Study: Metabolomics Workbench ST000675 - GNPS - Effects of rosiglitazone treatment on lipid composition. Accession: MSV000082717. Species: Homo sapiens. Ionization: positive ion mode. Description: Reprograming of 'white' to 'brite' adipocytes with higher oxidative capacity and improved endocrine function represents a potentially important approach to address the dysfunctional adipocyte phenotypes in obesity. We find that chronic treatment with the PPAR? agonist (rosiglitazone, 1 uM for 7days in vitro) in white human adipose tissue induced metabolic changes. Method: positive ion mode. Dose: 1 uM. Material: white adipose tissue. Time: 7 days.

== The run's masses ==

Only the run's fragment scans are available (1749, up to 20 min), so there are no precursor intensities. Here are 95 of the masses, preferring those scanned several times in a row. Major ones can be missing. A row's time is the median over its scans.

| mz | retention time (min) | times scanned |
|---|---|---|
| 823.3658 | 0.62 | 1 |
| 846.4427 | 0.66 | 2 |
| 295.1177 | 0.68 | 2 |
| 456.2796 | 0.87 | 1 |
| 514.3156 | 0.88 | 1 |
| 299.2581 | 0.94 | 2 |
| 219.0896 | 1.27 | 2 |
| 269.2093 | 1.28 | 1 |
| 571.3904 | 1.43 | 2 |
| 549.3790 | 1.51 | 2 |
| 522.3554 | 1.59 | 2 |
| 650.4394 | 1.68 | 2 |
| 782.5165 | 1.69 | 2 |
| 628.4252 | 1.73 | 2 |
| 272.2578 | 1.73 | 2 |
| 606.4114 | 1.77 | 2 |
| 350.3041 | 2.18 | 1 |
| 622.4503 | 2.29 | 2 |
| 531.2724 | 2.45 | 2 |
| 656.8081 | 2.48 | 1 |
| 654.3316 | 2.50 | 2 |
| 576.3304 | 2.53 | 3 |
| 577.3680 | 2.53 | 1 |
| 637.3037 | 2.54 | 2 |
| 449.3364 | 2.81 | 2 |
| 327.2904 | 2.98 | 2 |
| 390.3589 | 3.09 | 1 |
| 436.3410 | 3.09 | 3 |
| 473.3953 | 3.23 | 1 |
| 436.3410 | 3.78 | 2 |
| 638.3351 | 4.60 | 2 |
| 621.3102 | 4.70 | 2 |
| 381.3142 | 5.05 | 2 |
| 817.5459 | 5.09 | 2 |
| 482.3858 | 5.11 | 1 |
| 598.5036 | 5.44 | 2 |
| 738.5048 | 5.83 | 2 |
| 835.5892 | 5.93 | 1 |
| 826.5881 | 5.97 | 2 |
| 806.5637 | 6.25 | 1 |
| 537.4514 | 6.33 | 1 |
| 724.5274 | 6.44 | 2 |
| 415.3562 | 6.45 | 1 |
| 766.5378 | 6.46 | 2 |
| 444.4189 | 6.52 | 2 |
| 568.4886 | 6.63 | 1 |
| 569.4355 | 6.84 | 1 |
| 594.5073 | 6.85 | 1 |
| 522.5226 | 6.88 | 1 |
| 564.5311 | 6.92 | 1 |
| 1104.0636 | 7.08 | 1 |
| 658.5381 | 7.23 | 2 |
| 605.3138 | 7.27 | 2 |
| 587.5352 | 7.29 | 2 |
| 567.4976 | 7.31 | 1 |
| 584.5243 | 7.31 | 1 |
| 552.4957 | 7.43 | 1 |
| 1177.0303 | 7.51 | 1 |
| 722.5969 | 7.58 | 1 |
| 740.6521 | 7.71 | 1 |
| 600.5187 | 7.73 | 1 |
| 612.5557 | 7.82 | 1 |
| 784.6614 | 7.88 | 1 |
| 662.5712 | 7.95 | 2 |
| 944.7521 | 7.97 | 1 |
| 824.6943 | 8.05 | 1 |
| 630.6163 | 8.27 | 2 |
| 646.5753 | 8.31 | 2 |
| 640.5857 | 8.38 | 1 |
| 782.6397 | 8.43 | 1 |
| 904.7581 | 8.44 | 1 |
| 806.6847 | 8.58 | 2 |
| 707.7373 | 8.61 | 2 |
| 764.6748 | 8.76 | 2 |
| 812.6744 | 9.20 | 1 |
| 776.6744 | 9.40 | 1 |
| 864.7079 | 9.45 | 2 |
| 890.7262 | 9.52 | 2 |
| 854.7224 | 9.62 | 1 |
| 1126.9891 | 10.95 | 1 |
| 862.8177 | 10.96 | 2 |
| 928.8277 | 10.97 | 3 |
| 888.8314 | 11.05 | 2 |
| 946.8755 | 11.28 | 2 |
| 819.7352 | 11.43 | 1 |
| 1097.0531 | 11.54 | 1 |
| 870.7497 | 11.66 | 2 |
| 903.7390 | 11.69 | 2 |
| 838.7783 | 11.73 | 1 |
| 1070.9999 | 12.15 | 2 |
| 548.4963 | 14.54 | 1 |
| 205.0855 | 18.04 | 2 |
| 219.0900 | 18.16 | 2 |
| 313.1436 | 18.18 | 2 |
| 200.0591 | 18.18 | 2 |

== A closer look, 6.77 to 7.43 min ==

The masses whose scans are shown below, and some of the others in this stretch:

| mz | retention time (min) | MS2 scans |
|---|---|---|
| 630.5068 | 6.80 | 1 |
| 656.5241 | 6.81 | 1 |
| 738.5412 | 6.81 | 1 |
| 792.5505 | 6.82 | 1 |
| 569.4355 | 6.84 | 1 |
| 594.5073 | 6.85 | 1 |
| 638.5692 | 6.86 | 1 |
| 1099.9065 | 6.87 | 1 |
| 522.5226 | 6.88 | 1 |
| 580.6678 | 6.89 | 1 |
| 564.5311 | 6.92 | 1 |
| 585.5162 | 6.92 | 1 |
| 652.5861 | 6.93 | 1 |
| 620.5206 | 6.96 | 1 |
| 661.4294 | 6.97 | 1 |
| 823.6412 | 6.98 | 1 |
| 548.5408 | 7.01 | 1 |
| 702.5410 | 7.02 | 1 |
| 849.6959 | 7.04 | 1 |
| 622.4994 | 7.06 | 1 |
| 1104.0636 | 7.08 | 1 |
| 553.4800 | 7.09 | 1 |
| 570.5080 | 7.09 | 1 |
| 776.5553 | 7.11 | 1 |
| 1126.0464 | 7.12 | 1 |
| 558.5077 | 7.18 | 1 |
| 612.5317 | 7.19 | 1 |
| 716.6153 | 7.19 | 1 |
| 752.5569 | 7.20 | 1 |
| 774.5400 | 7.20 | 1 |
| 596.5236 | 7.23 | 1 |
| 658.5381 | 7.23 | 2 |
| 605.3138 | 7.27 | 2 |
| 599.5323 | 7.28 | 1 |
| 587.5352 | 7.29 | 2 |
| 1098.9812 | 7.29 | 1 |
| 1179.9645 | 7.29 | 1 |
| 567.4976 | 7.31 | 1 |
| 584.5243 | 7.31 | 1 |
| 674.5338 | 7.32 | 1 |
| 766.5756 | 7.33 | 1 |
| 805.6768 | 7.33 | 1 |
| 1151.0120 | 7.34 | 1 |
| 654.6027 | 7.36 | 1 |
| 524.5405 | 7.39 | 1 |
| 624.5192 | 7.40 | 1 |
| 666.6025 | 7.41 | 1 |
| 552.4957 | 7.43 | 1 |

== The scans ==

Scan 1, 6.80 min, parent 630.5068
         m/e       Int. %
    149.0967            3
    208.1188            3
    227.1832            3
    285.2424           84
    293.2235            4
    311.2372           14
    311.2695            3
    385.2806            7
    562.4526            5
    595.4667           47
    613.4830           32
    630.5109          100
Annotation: Ion formula probably C39H68NO5+.

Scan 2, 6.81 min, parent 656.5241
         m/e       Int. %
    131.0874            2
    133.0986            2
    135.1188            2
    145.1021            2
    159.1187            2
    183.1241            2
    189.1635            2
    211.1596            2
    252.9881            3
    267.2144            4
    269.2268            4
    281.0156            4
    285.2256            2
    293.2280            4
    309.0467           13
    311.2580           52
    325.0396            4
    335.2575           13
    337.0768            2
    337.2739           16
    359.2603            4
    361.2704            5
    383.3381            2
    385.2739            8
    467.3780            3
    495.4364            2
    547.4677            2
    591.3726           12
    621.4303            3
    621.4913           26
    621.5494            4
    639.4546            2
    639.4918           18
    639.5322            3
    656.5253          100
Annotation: Lipid: DG 38:7 (C41H66O5, [M+NH4]+).

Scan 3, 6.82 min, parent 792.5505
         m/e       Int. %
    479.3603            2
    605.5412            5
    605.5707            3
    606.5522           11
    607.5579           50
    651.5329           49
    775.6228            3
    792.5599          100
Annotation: Lipid: PE 40:6 (C45H78NO8P, [M+H]+).

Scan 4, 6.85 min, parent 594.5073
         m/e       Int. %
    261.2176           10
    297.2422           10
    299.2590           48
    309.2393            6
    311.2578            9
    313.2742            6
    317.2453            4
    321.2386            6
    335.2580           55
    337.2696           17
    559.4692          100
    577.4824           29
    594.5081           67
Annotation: The fragments point to diacylglycerol: DG 15:0_18:3, C36H64O5, [M+NH4]+. Chain lengths come from the fragments; sn-positions and double-bond positions are open.

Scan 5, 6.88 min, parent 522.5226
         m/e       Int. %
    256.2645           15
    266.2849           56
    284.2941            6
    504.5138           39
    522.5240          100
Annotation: Ion formula C34H68NO2+; adduct and structure open. (p = 1.00)

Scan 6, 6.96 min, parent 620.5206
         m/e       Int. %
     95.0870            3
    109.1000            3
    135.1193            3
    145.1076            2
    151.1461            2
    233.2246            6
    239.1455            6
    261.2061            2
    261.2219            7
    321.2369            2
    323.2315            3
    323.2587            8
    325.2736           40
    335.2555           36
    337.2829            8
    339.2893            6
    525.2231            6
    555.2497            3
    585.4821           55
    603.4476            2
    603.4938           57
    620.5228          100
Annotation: DG 17:1_18:3, C38H66O5, [M+NH4]+; diacylglycerol by its class-specific fragments. Double-bond positions are not determined.

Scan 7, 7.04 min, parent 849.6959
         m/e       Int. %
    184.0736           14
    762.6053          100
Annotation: Ion formula probably C47H98N2O8P+. A better scan would help confirm this. (p = 0.82)

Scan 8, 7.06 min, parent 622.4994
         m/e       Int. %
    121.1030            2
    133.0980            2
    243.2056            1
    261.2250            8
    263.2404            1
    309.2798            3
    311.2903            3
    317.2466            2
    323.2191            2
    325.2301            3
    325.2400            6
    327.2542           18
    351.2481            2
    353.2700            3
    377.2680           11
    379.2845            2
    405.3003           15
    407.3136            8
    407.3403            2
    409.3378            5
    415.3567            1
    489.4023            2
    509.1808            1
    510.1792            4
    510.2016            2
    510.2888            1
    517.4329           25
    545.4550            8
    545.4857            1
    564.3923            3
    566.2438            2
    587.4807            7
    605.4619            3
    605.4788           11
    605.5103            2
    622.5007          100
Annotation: Ion formula C37H68NO6+; adduct and structure open. (p = 0.92) Likely class: Glycerolipids.

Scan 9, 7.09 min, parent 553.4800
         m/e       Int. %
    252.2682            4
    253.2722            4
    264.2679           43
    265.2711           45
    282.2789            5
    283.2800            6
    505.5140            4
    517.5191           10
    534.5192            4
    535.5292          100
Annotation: Ion formula C34H65O5+; adduct and structure open. This ion alone may not settle the call. Much of the strong signal is not assigned to this ion.

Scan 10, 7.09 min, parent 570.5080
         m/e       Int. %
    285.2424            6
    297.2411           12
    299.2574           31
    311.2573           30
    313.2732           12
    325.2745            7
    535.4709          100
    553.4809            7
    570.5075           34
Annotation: Lipid: DG 31:1 (C34H64O5, [M+NH4]+).

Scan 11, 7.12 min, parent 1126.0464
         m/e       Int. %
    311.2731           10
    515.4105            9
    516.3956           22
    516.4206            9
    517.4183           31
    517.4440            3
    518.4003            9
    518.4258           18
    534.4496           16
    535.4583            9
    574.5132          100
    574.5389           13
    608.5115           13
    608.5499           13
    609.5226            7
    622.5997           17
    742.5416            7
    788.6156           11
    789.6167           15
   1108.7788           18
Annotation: Ion formula probably C70H138N2NaO6+. This ion alone may not settle the call.

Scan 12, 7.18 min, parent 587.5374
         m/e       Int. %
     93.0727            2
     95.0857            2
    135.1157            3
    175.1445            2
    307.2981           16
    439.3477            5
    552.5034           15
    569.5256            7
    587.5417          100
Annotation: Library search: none. No formula scored well. Losses from the precursor: H2O + NH3 to 552.5034. Low-mass fragments fit 95.0857 C7H11+.

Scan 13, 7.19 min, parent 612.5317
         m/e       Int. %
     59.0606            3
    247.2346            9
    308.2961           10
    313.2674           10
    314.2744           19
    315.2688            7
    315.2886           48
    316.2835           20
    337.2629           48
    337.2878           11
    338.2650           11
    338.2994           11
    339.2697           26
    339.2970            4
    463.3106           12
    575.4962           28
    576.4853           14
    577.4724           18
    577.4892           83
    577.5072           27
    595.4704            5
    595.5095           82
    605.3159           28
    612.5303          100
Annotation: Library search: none. Candidate ion formulas, none certain: C40H70NO3+ 0.62. Losses from the precursor: NH3 to 595.5095.

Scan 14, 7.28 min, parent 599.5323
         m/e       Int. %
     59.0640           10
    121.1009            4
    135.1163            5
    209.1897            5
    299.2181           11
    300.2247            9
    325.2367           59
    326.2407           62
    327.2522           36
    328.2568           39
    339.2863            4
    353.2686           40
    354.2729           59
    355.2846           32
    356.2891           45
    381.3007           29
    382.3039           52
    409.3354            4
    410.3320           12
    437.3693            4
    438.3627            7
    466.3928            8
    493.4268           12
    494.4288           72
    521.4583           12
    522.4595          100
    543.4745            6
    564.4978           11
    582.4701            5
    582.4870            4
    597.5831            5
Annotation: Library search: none. No formula scored well. Losses from the precursor: H2O + NH3 to 564.4978. Low-mass fragments fit 135.1163 C10H15+.

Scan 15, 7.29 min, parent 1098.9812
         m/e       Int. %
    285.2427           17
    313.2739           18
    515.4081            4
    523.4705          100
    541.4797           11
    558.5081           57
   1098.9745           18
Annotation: Ion formula C66H132NO10+; adduct and structure open. This ion alone may not settle the call. Much of the strong signal is not assigned to this ion.

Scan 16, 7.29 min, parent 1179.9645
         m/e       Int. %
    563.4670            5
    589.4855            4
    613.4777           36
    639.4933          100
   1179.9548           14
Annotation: Ion formula C72H132NaO10+; adduct and structure open. This ion alone may not settle the call. Much of the strong signal is not assigned to this ion.

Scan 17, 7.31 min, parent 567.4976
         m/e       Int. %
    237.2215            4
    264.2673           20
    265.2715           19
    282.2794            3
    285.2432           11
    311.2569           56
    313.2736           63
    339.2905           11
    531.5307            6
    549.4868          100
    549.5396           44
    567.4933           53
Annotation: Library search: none. Candidate ion formulas, none certain: C35H67O5+ 0.94. Top candidate: [M+H]+ of C35H66O5. Losses from the precursor: H2O to 549.4868.

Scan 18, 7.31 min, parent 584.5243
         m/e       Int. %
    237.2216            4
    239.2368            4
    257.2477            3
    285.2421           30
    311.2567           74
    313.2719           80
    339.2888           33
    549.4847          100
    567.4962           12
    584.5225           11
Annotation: Fragments are those of a diacylglycerol. Mass fits DG 32:1, C35H66O5, as [M+NH4]+. Sum composition; the individual chains are not resolved.

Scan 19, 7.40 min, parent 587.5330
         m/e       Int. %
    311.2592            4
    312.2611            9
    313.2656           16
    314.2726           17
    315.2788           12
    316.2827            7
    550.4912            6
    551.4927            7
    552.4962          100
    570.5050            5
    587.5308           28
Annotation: Precursor ion composition C34H71N2O5+; no structure assigned.

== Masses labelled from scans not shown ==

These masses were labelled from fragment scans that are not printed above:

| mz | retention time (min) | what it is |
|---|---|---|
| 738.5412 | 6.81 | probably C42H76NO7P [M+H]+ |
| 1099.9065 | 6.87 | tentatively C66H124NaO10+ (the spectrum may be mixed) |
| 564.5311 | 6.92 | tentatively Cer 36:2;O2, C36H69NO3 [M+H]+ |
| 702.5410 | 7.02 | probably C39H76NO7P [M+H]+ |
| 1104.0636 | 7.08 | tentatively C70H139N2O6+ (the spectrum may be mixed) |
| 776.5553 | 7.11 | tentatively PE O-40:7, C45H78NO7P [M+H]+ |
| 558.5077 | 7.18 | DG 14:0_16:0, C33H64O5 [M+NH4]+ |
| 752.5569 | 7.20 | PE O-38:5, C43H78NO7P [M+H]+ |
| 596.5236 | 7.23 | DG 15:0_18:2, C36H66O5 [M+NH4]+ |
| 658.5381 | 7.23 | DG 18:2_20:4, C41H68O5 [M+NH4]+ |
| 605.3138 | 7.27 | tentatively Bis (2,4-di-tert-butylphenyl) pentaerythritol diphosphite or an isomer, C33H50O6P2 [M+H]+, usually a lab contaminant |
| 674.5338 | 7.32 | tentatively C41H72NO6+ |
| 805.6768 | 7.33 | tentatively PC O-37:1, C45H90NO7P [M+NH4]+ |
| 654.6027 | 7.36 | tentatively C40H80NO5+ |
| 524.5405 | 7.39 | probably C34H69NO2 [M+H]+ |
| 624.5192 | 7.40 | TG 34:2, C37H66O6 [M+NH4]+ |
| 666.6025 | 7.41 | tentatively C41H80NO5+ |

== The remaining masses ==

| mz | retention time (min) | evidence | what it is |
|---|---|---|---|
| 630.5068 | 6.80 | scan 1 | tentatively C39H68NO5+ |
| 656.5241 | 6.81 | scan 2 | DG 38:7, C41H66O5 [M+NH4]+ |
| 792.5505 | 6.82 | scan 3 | PE 40:6, C45H78NO8P [M+H]+ |
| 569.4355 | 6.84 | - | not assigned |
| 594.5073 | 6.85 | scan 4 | DG 15:0_18:3, C36H64O5 [M+NH4]+ |
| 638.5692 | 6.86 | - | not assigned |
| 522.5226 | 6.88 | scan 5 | C34H68NO2+ |
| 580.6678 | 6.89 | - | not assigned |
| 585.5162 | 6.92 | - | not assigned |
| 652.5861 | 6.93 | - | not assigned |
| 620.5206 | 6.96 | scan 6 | DG 17:1_18:3, C38H66O5 [M+NH4]+ |
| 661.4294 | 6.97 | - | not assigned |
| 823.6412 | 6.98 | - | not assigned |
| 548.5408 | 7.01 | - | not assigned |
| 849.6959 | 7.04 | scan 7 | tentatively C47H98N2O8P+ |
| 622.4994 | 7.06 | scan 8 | C37H68NO6+ |
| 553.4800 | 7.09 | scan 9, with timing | probably [M+H]+ of the molecule that gives 570.5080 (DG 31:1) |
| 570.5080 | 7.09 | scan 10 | DG 31:1, C34H64O5 [M+NH4]+ |
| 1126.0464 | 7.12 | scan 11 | tentatively C70H138N2NaO6+ |
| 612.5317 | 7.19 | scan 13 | not assigned |
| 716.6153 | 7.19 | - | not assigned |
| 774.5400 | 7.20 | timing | probably [M+Na]+ of the molecule that gives 752.5569 (PE O-38:5) |
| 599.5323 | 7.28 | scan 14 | not assigned |
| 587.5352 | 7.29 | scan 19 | C34H71N2O5+ |
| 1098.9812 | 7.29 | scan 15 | probably C66H132NO10+ (the spectrum may be mixed) |
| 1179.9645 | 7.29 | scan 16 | probably C72H132NaO10+ (the spectrum may be mixed) |
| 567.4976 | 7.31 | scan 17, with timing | probably [M+H]+ of the molecule that gives 584.5243 (DG 32:1) |
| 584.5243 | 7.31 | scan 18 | DG 32:1, C35H66O5 [M+NH4]+ |
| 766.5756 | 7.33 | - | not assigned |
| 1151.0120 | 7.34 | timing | probably [2M+NH4]+ of the molecule that gives 584.5243 (DG 32:1) |
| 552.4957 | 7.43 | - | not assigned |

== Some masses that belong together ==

- At 7.09 min, 2 masses probably come from one molecule, DG 31:1 (C34H64O5): 570.5080 [M+NH4]+ and 553.4800 [M+H]+.
- At 7.20 min, 2 masses probably come from one molecule, PE O-38:5 (C43H78NO7P): 752.5569 [M+H]+ and 774.5400 [M+Na]+.
- At 7.31 min, 3 masses probably come from one molecule, DG 32:1 (C35H66O5): 584.5243 [M+NH4]+, 567.4976 [M+H]+ and 1151.0120 [2M+NH4]+.